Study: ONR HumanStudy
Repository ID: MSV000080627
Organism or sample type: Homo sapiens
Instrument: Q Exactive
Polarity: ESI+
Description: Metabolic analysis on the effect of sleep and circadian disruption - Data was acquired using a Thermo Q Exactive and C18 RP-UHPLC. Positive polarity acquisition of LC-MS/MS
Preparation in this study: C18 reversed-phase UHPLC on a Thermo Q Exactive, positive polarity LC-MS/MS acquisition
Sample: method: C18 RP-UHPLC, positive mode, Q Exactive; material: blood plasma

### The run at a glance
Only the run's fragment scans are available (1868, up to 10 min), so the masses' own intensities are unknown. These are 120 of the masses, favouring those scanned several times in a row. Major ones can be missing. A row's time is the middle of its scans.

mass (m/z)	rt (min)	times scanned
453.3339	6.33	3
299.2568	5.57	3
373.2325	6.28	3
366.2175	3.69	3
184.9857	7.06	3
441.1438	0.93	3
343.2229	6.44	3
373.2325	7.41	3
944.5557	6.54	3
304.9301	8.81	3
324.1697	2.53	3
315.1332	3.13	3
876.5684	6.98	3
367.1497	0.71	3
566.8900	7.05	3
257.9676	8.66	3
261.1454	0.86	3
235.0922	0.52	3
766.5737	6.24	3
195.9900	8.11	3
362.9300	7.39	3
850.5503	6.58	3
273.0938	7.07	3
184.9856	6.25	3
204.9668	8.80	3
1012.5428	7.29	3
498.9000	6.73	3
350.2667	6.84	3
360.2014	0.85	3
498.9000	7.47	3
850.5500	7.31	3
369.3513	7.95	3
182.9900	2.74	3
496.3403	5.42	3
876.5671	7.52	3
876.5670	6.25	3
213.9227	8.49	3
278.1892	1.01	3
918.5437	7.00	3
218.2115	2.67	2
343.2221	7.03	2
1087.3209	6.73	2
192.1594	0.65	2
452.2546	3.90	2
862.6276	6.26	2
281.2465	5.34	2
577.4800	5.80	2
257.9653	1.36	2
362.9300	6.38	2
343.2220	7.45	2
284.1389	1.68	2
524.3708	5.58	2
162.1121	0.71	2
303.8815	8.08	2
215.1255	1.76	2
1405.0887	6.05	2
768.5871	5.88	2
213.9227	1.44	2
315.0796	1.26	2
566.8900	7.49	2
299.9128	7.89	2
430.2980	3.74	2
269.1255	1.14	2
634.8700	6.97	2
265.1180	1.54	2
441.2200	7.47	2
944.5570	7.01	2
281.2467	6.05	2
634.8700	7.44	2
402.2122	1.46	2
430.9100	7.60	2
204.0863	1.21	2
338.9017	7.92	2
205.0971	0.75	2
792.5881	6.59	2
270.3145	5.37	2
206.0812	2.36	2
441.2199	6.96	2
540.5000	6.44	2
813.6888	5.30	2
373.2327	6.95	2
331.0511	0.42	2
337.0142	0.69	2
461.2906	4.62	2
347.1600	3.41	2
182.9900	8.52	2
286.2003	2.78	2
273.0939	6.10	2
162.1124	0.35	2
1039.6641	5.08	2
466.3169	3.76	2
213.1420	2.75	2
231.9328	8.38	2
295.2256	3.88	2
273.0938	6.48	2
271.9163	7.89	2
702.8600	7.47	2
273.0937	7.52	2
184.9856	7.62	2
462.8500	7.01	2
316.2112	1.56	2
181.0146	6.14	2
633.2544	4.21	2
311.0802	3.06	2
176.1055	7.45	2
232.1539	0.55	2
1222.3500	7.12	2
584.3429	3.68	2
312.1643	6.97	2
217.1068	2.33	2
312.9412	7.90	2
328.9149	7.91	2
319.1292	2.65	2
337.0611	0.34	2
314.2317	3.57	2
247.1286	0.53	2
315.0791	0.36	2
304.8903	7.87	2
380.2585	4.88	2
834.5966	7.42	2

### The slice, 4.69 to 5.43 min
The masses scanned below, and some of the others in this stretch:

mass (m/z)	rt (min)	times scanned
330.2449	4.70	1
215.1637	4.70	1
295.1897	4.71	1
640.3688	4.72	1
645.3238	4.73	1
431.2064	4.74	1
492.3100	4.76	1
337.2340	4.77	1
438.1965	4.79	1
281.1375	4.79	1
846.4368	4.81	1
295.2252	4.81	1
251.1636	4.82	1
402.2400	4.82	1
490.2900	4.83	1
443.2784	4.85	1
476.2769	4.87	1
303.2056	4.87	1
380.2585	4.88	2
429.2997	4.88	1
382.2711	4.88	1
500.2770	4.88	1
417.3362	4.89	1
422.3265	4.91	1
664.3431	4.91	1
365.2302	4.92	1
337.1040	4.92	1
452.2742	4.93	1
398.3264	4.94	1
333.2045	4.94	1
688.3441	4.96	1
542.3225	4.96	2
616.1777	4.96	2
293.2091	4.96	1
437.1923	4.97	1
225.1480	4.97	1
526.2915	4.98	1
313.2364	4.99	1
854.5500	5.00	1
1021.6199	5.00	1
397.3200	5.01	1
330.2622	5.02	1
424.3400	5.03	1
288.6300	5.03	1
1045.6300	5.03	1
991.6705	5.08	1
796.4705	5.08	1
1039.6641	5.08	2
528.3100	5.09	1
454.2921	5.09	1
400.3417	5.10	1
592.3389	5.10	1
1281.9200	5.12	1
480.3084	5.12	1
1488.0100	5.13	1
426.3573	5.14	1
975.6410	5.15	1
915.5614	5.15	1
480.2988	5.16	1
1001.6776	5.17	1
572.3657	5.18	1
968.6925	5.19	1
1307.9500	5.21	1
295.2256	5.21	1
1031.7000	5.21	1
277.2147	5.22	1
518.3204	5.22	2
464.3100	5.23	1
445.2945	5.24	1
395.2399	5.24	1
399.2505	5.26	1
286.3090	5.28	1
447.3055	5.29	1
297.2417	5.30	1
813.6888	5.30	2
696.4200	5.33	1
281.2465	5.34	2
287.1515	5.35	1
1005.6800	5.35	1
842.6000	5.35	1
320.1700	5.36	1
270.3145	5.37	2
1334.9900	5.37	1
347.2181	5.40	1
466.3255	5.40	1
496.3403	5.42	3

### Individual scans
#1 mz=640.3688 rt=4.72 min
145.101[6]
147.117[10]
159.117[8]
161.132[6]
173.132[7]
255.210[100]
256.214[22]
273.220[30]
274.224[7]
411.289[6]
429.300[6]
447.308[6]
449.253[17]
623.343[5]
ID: C33H54NO11+; most likely C33H50O11 as [M+NH4]+. No structure assigned. Estimated probability 0.95. Likely class: Steroids and steroid derivatives.
Annotated peaks:
- m/z 145.101 C11H13+
- m/z 147.117 C11H15+
- m/z 159.117 C12H15+
- m/z 161.132 C12H17+
- m/z 173.132 C13H17+
- m/z 255.210 C19H27+
- m/z 273.220 C19H29O+
- m/z 411.289 C27H39O3+
- m/z 429.300 C27H41O4+
- m/z 447.308 C27H43O5+
- m/z 449.253 C25H37O7+
- m/z 623.343 C33H51O11+ (NH3 lost)

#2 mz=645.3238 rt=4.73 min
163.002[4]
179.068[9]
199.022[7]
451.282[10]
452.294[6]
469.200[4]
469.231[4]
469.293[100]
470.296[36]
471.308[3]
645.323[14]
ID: Elutes with scan 1, and the two masses fit one molecule, C33H50O11, as [M+NH4]+ there and [M+Na]+ here. So this ion is probably C33H50NaO11+.
Annotated peaks:
- m/z 179.068 C8H12NaO3+
- m/z 199.022 C6H8NaO6+
- m/z 469.293 C27H42NaO5+
- m/z 645.323 precursor

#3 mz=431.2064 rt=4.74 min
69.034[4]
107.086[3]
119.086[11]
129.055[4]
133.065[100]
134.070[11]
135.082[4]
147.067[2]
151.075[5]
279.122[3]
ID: C24H31O7+; most likely C24H30O7 as [M+H]+. No structure assigned. Estimated probability 0.91. Likely class: Benzene and substituted derivatives.
Annotated peaks:
- m/z 69.034 C4H5O+
- m/z 119.086 C9H11+
- m/z 133.065 C9H9O+
- m/z 151.075 C9H11O2+

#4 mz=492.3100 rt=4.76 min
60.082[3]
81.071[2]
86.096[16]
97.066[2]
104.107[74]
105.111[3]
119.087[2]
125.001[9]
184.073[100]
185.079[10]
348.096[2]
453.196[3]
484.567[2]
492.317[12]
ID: Lipid: LPC 16:2 (C24H46NO7P, [M+H]+).
Annotated peaks:
- m/z 86.096 C5H12N+
- m/z 104.107 C5H14NO+
- m/z 184.073 C5H15NO4P+

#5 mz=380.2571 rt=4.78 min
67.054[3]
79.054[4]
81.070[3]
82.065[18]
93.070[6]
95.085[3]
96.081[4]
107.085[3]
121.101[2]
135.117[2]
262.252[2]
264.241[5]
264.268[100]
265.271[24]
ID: Likely the lipid SPBP 18:1;O2 (C18H38NO5P, [M+H]+).

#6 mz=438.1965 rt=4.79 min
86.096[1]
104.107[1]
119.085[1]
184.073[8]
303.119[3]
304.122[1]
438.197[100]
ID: By mass alone: 119.085 C9H11+, 104.107 C5H14NO+, 86.096 C5H12N+. Often a marker: 104.107 (choline); isomers are possible. No formula scored well. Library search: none.

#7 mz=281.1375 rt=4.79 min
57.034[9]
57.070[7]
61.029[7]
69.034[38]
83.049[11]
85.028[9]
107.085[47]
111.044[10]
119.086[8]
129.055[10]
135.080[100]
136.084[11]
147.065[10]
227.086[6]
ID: Ion formula C15H21O5+; adduct and structure open. Estimated probability 1.00.
Annotated peaks:
- m/z 57.034 C3H5O+
- m/z 57.070 C4H9+
- m/z 61.029 C2H5O2+
- m/z 69.034 C4H5O+
- m/z 83.049 C5H7O+
- m/z 85.028 C4H5O2+
- m/z 107.085 C8H11+
- m/z 111.044 C6H7O2+
- m/z 119.086 C9H11+
- m/z 129.055 C6H9O3+
- m/z 135.080 C9H11O+
- m/z 147.065 C6H11O4+
Chance of each structure for C15H22O6 [M+H-H2O]+:
- Cc1ccc(C2OC(CO)C(O)C(C(O)CO)O2)cc1C (0.27)
- Cc1ccc(C2OCC(O)C(C(O)C(O)CO)O2)cc1C (0.09)
- Cc1ccc(C2OCC(O)C(C(O)C(O)CO)O2)c(C)c1 (0.07)
- not listed (0.57)

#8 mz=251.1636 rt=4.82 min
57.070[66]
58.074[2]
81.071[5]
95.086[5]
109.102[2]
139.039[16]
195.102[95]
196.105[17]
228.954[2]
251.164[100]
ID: 3,5-Di-Tert-Butyl-4-Hydroxybenzoic Acid, C15H22O3, [M+H]+, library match (level 2). SMILES CC(C)(C)c1cc(C(=O)O)cc(C(C)(C)C)c1O. Class: Benzenoids / Benzene and substituted derivatives.
Annotated peaks:
- m/z 57.070 C4H9+
- m/z 139.039 C7H7O3+
- m/z 195.102 C11H15O3+ (C4H8 lost)
- m/z 251.164 precursor

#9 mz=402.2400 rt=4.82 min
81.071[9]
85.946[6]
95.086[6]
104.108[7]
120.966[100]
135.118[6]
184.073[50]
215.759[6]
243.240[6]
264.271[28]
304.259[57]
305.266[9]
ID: Appears at about the same time as scan 5, and the two masses fit one molecule, C18H38NO5P, as [M+H]+ there and [M+Na]+ here. That would make the ion C18H38NNaO5P+.

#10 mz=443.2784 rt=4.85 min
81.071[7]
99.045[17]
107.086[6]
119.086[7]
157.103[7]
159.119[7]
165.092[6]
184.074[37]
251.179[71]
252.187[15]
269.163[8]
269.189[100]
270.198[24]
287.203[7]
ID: By mass alone: 119.086 C9H11+, 107.086 C8H11+, 99.045 C5H7O2+, 81.071 C6H9+. No formula scored well. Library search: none.

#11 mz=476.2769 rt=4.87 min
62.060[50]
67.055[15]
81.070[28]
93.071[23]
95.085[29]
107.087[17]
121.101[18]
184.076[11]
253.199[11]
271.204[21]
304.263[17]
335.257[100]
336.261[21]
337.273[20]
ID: Ion formula C23H43NO7P+; adduct and structure open. Estimated probability 1.00. Likely class: Glycerophospholipids.
Annotated peaks:
- m/z 62.060 C2H8NO+
- m/z 67.055 C5H7+
- m/z 81.070 C6H9+
- m/z 93.071 C7H9+
- m/z 95.085 C7H11+
- m/z 121.101 C9H13+
- m/z 184.076 C12H10NO+
- m/z 304.263 C20H34NO+
- m/z 335.257 C21H35O3+
- m/z 337.273 C21H37O3+

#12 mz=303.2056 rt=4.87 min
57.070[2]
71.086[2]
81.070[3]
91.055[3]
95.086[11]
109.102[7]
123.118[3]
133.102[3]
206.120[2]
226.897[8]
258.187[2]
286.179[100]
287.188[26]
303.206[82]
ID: Ion formula probably C18H27N2O2+. Estimated probability 0.67.
Annotated peaks:
- m/z 95.086 C7H11+
- m/z 286.179 C18H24NO2+ (NH3 lost)
- m/z 287.188 C18H25NO2+•
- m/z 303.206 precursor

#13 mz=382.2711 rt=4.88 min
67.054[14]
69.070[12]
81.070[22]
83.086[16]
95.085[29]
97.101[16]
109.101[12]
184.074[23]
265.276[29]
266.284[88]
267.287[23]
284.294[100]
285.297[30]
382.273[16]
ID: [M+H]+ of SPBP 18:0;O2, C18H40NO5P. Estimated probability 0.90.
Annotated peaks:
- m/z 67.054 C5H7+
- m/z 69.070 C5H9+
- m/z 81.070 C6H9+
- m/z 83.086 C6H11+
- m/z 95.085 C7H11+
- m/z 97.101 C7H13+
- m/z 109.101 C8H13+
- m/z 184.074 C5H15NO4P+
- m/z 284.294 C18H38NO+ (H3PO4 lost)
- m/z 382.273 precursor

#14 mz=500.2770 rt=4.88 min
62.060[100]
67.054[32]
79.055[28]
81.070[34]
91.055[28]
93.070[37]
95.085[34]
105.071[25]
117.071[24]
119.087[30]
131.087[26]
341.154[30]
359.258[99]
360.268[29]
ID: Ion formula C25H43NO7P+; adduct and structure open. Estimated probability 1.00. Likely class: Glycerophospholipids.
Annotated peaks:
- m/z 62.060 C2H8NO+
- m/z 67.054 C5H7+
- m/z 79.055 C6H7+
- m/z 81.070 C6H9+
- m/z 91.055 C7H7+
- m/z 93.070 C7H9+
- m/z 95.085 C7H11+
- m/z 105.071 C8H9+
- m/z 359.258 C23H35O3+
- m/z 360.268 C19H39NO3P+

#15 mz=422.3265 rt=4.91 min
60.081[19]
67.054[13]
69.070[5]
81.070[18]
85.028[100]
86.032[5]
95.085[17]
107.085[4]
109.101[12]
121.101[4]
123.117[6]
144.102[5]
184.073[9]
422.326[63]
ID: Ion formula C25H44NO4+; adduct and structure open. Estimated probability 1.00. Likely class: Fatty Acyls.
Annotated peaks:
- m/z 60.081 C3H10N+
- m/z 67.054 C5H7+
- m/z 69.070 C5H9+
- m/z 81.070 C6H9+
- m/z 85.028 C4H5O2+
- m/z 95.085 C7H11+
- m/z 109.101 C8H13+
- m/z 123.117 C9H15+
- m/z 144.102 C7H14NO2+
- m/z 422.326 precursor

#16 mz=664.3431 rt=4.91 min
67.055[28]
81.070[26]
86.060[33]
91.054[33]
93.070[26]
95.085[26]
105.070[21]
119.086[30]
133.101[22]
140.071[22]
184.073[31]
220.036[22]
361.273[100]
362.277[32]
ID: Ion formula probably C31H55NO12P+. Estimated probability 0.72.
Annotated peaks:
- m/z 67.055 C5H7+
- m/z 81.070 C6H9+
- m/z 86.060 C4H8NO+
- m/z 91.054 C7H7+
- m/z 93.070 C7H9+
- m/z 95.085 C7H11+
- m/z 105.070 C8H9+
- m/z 119.086 C9H11+
- m/z 133.101 C10H13+
- m/z 140.071 C7H10NO2+
- m/z 184.073 C5H15NO4P+
- m/z 220.036 C7H11NO5P+
- m/z 361.273 C23H37O3+
Chance of each structure for C31H54NO12P [M+H]+:
- CCCCCC=CCC=CCC=CCC=CCCCC(=O)OC(CO)COP(=O)(O)OCCNCC1(O)OCC(O)C(O)C1O (in silico) (0.08)
- CCCCCC=CCC=CCC=CCC=CCCCC(=O)OCC(O)COP(=O)(O)OCCNCC1(O)OCC(O)C(O)C1O (in silico) (0.03)
- not listed (0.89)

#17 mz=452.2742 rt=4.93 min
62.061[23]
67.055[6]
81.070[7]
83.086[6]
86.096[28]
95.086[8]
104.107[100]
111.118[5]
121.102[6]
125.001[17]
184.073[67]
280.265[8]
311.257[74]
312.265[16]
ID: Ion formula C21H43NO7P+; adduct and structure open. Estimated probability 1.00. Likely class: Glycerophospholipids.
Annotated peaks:
- m/z 62.061 C2H8NO+
- m/z 67.055 C5H7+
- m/z 81.070 C6H9+
- m/z 83.086 C6H11+
- m/z 86.096 C5H12N+
- m/z 95.086 C7H11+
- m/z 104.107 C5H14NO+
- m/z 121.102 C9H13+
- m/z 184.073 C5H15NO4P+
- m/z 311.257 C19H35O3+

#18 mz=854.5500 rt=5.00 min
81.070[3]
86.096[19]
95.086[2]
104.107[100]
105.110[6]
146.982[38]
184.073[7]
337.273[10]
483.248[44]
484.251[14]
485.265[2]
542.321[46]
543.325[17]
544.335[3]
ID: By mass alone: 104.107 C5H14NO+, 86.096 C5H12N+. Often a marker: 104.107 (choline); isomers are possible. No formula scored well. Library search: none.

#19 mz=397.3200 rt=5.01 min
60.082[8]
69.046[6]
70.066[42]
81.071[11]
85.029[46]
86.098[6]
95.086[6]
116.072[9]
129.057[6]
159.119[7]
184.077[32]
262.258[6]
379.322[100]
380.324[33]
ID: By mass alone: 95.086 C7H11+, 70.066 C4H8N+, 69.046 C3H5N2+, 60.082 C3H10N+. Often a marker: 70.066 (proline immonium); isomers are possible. No formula scored well. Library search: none.

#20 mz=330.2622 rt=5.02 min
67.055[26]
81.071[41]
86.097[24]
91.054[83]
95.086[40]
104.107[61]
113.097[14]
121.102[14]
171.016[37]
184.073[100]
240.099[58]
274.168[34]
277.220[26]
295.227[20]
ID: By mass alone: 113.097 C7H13O+, 104.107 C5H14NO+, 95.086 C7H11+, 91.054 C7H7+, 86.097 C5H12N+, 81.071 C6H9+, 67.055 C5H7+. Often a marker: 104.107 (choline), 91.054 (benzyl or tropylium); isomers are possible. No formula scored well. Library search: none.

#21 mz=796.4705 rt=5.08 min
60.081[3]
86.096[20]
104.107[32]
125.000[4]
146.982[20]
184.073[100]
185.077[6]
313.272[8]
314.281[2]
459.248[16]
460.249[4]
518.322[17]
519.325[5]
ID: By mass alone: 104.107 C5H14NO+, 86.096 C5H12N+. Often a marker: 104.107 (choline); isomers are possible. No formula scored well. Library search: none.

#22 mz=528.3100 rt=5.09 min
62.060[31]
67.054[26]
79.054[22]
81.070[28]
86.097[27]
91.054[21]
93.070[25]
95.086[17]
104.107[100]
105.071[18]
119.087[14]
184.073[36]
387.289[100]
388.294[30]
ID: Ion formula probably C27H47NO7P+. Estimated probability 0.65.
Annotated peaks:
- m/z 62.060 C2H8NO+
- m/z 67.054 C5H7+
- m/z 79.054 C6H7+
- m/z 81.070 C6H9+
- m/z 86.097 C5H12N+
- m/z 91.054 C7H7+
- m/z 93.070 C7H9+
- m/z 95.086 C7H11+
- m/z 104.107 C5H14NO+
- m/z 184.073 C5H15NO4P+
- m/z 387.289 C25H39O3+

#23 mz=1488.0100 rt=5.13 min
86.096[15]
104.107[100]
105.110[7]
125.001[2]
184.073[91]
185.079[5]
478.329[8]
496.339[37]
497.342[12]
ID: By mass alone: 104.107 C5H14NO+, 86.096 C5H12N+. Often a marker: 104.107 (choline); isomers are possible. No formula scored well. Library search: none.

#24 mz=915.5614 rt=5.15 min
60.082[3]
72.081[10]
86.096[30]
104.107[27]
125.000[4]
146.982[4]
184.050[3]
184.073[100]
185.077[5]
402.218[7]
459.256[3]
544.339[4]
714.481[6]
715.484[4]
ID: By mass alone: 104.107 C5H14NO+, 86.096 C5H12N+, 72.081 C4H10N+. Often a marker: 104.107 (choline); isomers are possible. No formula scored well. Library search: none.

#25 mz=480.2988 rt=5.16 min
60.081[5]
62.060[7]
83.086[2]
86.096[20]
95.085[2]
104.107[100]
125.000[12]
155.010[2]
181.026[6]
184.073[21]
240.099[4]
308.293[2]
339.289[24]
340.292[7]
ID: By mass alone: 104.107 C5H14NO+, 86.096 C5H12N+, 62.060 C2H8NO+. Often a marker: 104.107 (choline); isomers are possible. No formula scored well. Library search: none.

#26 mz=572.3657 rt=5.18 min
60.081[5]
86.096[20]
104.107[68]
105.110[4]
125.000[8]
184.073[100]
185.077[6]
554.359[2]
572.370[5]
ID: Tentatively the lipid LPC 22:4 (C30H54NO7P, [M+H]+). Estimated probability 0.52.
Annotated peaks:
- m/z 60.081 C3H10N+
- m/z 86.096 C5H12N+
- m/z 104.107 C5H14NO+
- m/z 125.000 C2H6O4P+
- m/z 184.073 C5H15NO4P+
- m/z 572.370 precursor

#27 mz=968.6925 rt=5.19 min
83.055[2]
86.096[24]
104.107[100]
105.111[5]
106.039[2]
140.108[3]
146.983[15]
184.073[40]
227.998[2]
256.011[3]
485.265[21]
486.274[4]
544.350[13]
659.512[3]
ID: By mass alone: 104.107 C5H14NO+, 86.096 C5H12N+. Often a marker: 104.107 (choline); isomers are possible. No formula scored well. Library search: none.

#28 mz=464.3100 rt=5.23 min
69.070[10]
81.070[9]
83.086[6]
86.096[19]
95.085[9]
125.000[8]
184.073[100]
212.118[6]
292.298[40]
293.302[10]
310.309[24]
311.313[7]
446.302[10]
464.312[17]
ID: Likely the lipid LPE O-18:2 (C23H46NO6P, [M+H]+). Estimated probability 0.77.
Annotated peaks:
- m/z 69.070 C5H9+
- m/z 81.070 C6H9+
- m/z 83.086 C6H11+
- m/z 86.096 C5H12N+
- m/z 95.085 C7H11+
- m/z 125.000 C2H6O4P+
- m/z 184.073 C5H15NO4P+
- m/z 292.298 C20H38N+
- m/z 310.309 C20H40NO+
- m/z 446.302 C23H45NO5P+ (H2O lost)
- m/z 464.312 precursor

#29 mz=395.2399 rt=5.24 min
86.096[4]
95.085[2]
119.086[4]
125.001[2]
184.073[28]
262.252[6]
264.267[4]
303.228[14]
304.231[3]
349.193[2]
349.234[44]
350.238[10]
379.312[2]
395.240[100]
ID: Neutral losses: CH2O2 to 349.234. By mass alone: 119.086 C9H11+, 95.085 C7H11+, 86.096 C5H12N+. No formula scored well. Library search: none.

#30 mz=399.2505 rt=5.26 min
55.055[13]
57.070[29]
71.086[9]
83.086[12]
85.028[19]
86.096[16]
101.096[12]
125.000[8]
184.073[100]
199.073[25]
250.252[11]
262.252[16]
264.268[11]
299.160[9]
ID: By mass alone: 86.096 C5H12N+, 85.028 C4H5O2+, 83.086 C6H11+, 71.086 C5H11+, 57.070 C4H9+, 55.055 C4H7+. No formula scored well. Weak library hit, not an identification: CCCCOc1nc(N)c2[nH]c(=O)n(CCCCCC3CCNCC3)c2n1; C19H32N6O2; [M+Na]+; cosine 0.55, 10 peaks.

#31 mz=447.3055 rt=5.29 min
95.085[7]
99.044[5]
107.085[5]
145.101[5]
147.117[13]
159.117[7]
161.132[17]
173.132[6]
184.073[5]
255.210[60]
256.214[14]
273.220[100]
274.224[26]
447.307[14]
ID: Ranked ion formulas (unconfirmed): C22H43N2O7+, score 0.63. If right, neutral C22H42N2O7, [M+H]+. Under C22H43N2O7+: assigned product ions: 273.220 C19H29O+, 255.210 C19H27+, 173.132 C13H17+, 161.132 C12H17+, 159.117 C12H15+, 147.117 C11H15+, 145.101 C11H13+, 107.085 C8H11+, 99.044 C5H7O2+, 95.085 C7H11+. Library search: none.

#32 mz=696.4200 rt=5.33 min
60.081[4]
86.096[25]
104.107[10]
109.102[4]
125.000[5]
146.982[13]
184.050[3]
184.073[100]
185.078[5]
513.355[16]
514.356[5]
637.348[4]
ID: By mass alone: 104.107 C5H14NO+, 86.096 C5H12N+. No formula scored well. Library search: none.

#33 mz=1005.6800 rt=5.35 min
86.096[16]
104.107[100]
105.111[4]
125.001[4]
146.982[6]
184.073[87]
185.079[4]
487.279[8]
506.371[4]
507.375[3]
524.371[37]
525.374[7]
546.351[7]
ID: By mass alone: 104.107 C5H14NO+, 86.096 C5H12N+. Often a marker: 104.107 (choline); isomers are possible. No formula scored well. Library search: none.

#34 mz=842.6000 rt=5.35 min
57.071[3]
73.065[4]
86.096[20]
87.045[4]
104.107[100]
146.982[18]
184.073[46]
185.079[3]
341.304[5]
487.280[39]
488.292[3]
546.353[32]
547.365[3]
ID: By mass alone: 104.107 C5H14NO+, 86.096 C5H12N+. Often a marker: 104.107 (choline); isomers are possible. No formula scored well. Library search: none.

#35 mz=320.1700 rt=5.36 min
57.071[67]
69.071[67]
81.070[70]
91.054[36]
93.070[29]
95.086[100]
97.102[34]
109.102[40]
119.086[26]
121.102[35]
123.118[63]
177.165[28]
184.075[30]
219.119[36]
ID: Ranked ion formulas (unconfirmed): C14H26NO7+, score 0.53. Under C14H26NO7+: assigned ions: 119.086 C9H11+, 109.102 C8H13+, 97.102 C7H13+, 95.086 C7H11+, 93.070 C7H9+, 91.054 C7H7+, 81.070 C6H9+, 69.071 C5H9+, 57.071 C4H9+. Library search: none.

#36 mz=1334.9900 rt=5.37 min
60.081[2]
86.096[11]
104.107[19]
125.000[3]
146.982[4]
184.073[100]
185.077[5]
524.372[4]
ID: By mass alone: 104.107 C5H14NO+, 86.096 C5H12N+. Often a marker: 104.107 (choline); isomers are possible. No formula scored well. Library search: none.

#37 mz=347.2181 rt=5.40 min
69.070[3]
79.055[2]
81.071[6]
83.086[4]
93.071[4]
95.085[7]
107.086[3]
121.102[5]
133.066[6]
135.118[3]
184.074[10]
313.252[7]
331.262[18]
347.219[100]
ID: By mass alone: 107.086 C8H11+, 95.085 C7H11+, 93.071 C7H9+, 83.086 C6H11+, 81.071 C6H9+, 79.055 C6H7+, 69.070 C5H9+. No formula scored well. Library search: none.

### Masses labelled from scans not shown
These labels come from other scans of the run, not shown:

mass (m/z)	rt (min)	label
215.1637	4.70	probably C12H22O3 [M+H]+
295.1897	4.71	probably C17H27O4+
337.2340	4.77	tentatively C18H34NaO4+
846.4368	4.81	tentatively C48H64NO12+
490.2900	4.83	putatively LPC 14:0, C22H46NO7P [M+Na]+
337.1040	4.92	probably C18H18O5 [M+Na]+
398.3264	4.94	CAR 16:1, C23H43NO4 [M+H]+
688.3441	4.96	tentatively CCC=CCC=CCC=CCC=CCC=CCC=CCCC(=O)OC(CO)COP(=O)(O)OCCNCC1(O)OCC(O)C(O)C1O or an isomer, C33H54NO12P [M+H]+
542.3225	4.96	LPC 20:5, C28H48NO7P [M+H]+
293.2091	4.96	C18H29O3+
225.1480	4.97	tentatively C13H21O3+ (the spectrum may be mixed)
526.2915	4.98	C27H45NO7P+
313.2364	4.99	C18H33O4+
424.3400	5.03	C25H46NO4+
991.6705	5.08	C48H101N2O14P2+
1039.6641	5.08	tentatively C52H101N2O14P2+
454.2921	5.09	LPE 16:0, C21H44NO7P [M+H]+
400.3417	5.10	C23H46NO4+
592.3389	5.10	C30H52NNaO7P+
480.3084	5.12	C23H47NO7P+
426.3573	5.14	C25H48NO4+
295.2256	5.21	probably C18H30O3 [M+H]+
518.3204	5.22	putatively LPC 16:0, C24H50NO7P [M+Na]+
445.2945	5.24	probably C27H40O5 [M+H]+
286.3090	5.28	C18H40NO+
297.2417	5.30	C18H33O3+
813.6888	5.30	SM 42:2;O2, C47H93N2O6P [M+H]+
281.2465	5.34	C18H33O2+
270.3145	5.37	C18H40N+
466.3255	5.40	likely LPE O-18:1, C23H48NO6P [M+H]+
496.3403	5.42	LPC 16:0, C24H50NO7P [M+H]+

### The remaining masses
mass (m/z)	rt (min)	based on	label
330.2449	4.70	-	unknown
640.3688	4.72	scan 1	probably C33H50O11 [M+NH4]+
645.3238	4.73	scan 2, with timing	probably [M+Na]+ of the molecule that gives 640.3688 (C33H50O11)
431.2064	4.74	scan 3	probably C24H30O7 [M+H]+
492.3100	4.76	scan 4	LPC 16:2, C24H46NO7P [M+H]+
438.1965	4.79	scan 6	unknown
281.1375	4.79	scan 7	C15H21O5+
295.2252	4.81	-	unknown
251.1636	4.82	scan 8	putatively 3,5-Di-Tert-Butyl-4-Hydroxybenzoic Acid, C15H22O3 [M+H]+, usually a lab contaminant
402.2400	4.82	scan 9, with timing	probably [M+Na]+ of the molecule that gives 380.2585 (likely SPBP 18:1;O2)
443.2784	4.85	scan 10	unknown
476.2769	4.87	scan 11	C23H43NO7P+
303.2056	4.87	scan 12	tentatively C18H27N2O2+
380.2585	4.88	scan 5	likely SPBP 18:1;O2, C18H38NO5P [M+H]+
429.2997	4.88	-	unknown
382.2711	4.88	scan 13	SPBP 18:0;O2, C18H40NO5P [M+H]+
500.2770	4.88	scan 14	C25H43NO7P+
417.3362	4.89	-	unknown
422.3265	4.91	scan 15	C25H44NO4+
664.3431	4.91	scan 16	tentatively C31H55NO12P+
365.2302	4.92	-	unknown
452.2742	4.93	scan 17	C21H43NO7P+
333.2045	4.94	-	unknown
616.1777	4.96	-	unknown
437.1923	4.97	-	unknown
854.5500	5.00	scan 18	unknown
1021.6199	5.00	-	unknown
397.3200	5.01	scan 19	unknown
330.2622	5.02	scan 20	unknown
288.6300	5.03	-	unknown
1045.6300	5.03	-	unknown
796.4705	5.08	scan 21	unknown
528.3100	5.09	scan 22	tentatively C27H47NO7P+
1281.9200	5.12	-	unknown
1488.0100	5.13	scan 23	unknown
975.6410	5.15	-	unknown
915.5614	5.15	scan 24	unknown
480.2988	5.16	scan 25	unknown
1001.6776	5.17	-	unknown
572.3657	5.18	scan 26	tentatively LPC 22:4, C30H54NO7P [M+H]+
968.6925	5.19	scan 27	unknown
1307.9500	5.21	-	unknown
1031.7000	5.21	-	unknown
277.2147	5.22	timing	probably [M+H-H2O]+ of the molecule that gives 295.2256 (C18H30O3)
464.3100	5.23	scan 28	likely LPE O-18:2, C23H46NO6P [M+H]+
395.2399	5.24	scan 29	unknown
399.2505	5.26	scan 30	unknown
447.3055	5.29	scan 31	unknown
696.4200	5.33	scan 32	unknown
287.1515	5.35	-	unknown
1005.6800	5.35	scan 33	unknown
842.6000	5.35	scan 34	unknown
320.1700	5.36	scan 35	unknown
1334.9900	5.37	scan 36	unknown
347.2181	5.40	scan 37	unknown

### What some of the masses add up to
- At 4.72 min, 2 masses probably come from one molecule, C33H50O11: 640.3688 [M+NH4]+ and 645.3238 [M+Na]+.
- At 4.88 min, 2 masses probably come from one molecule, likely SPBP 18:1;O2 (C18H38NO5P): 380.2585 [M+H]+ and 402.2400 [M+Na]+.
- At 5.21 min, 2 masses probably come from one molecule, C18H30O3: 295.2256 [M+H]+ and 277.2147 [M+H-H2O]+.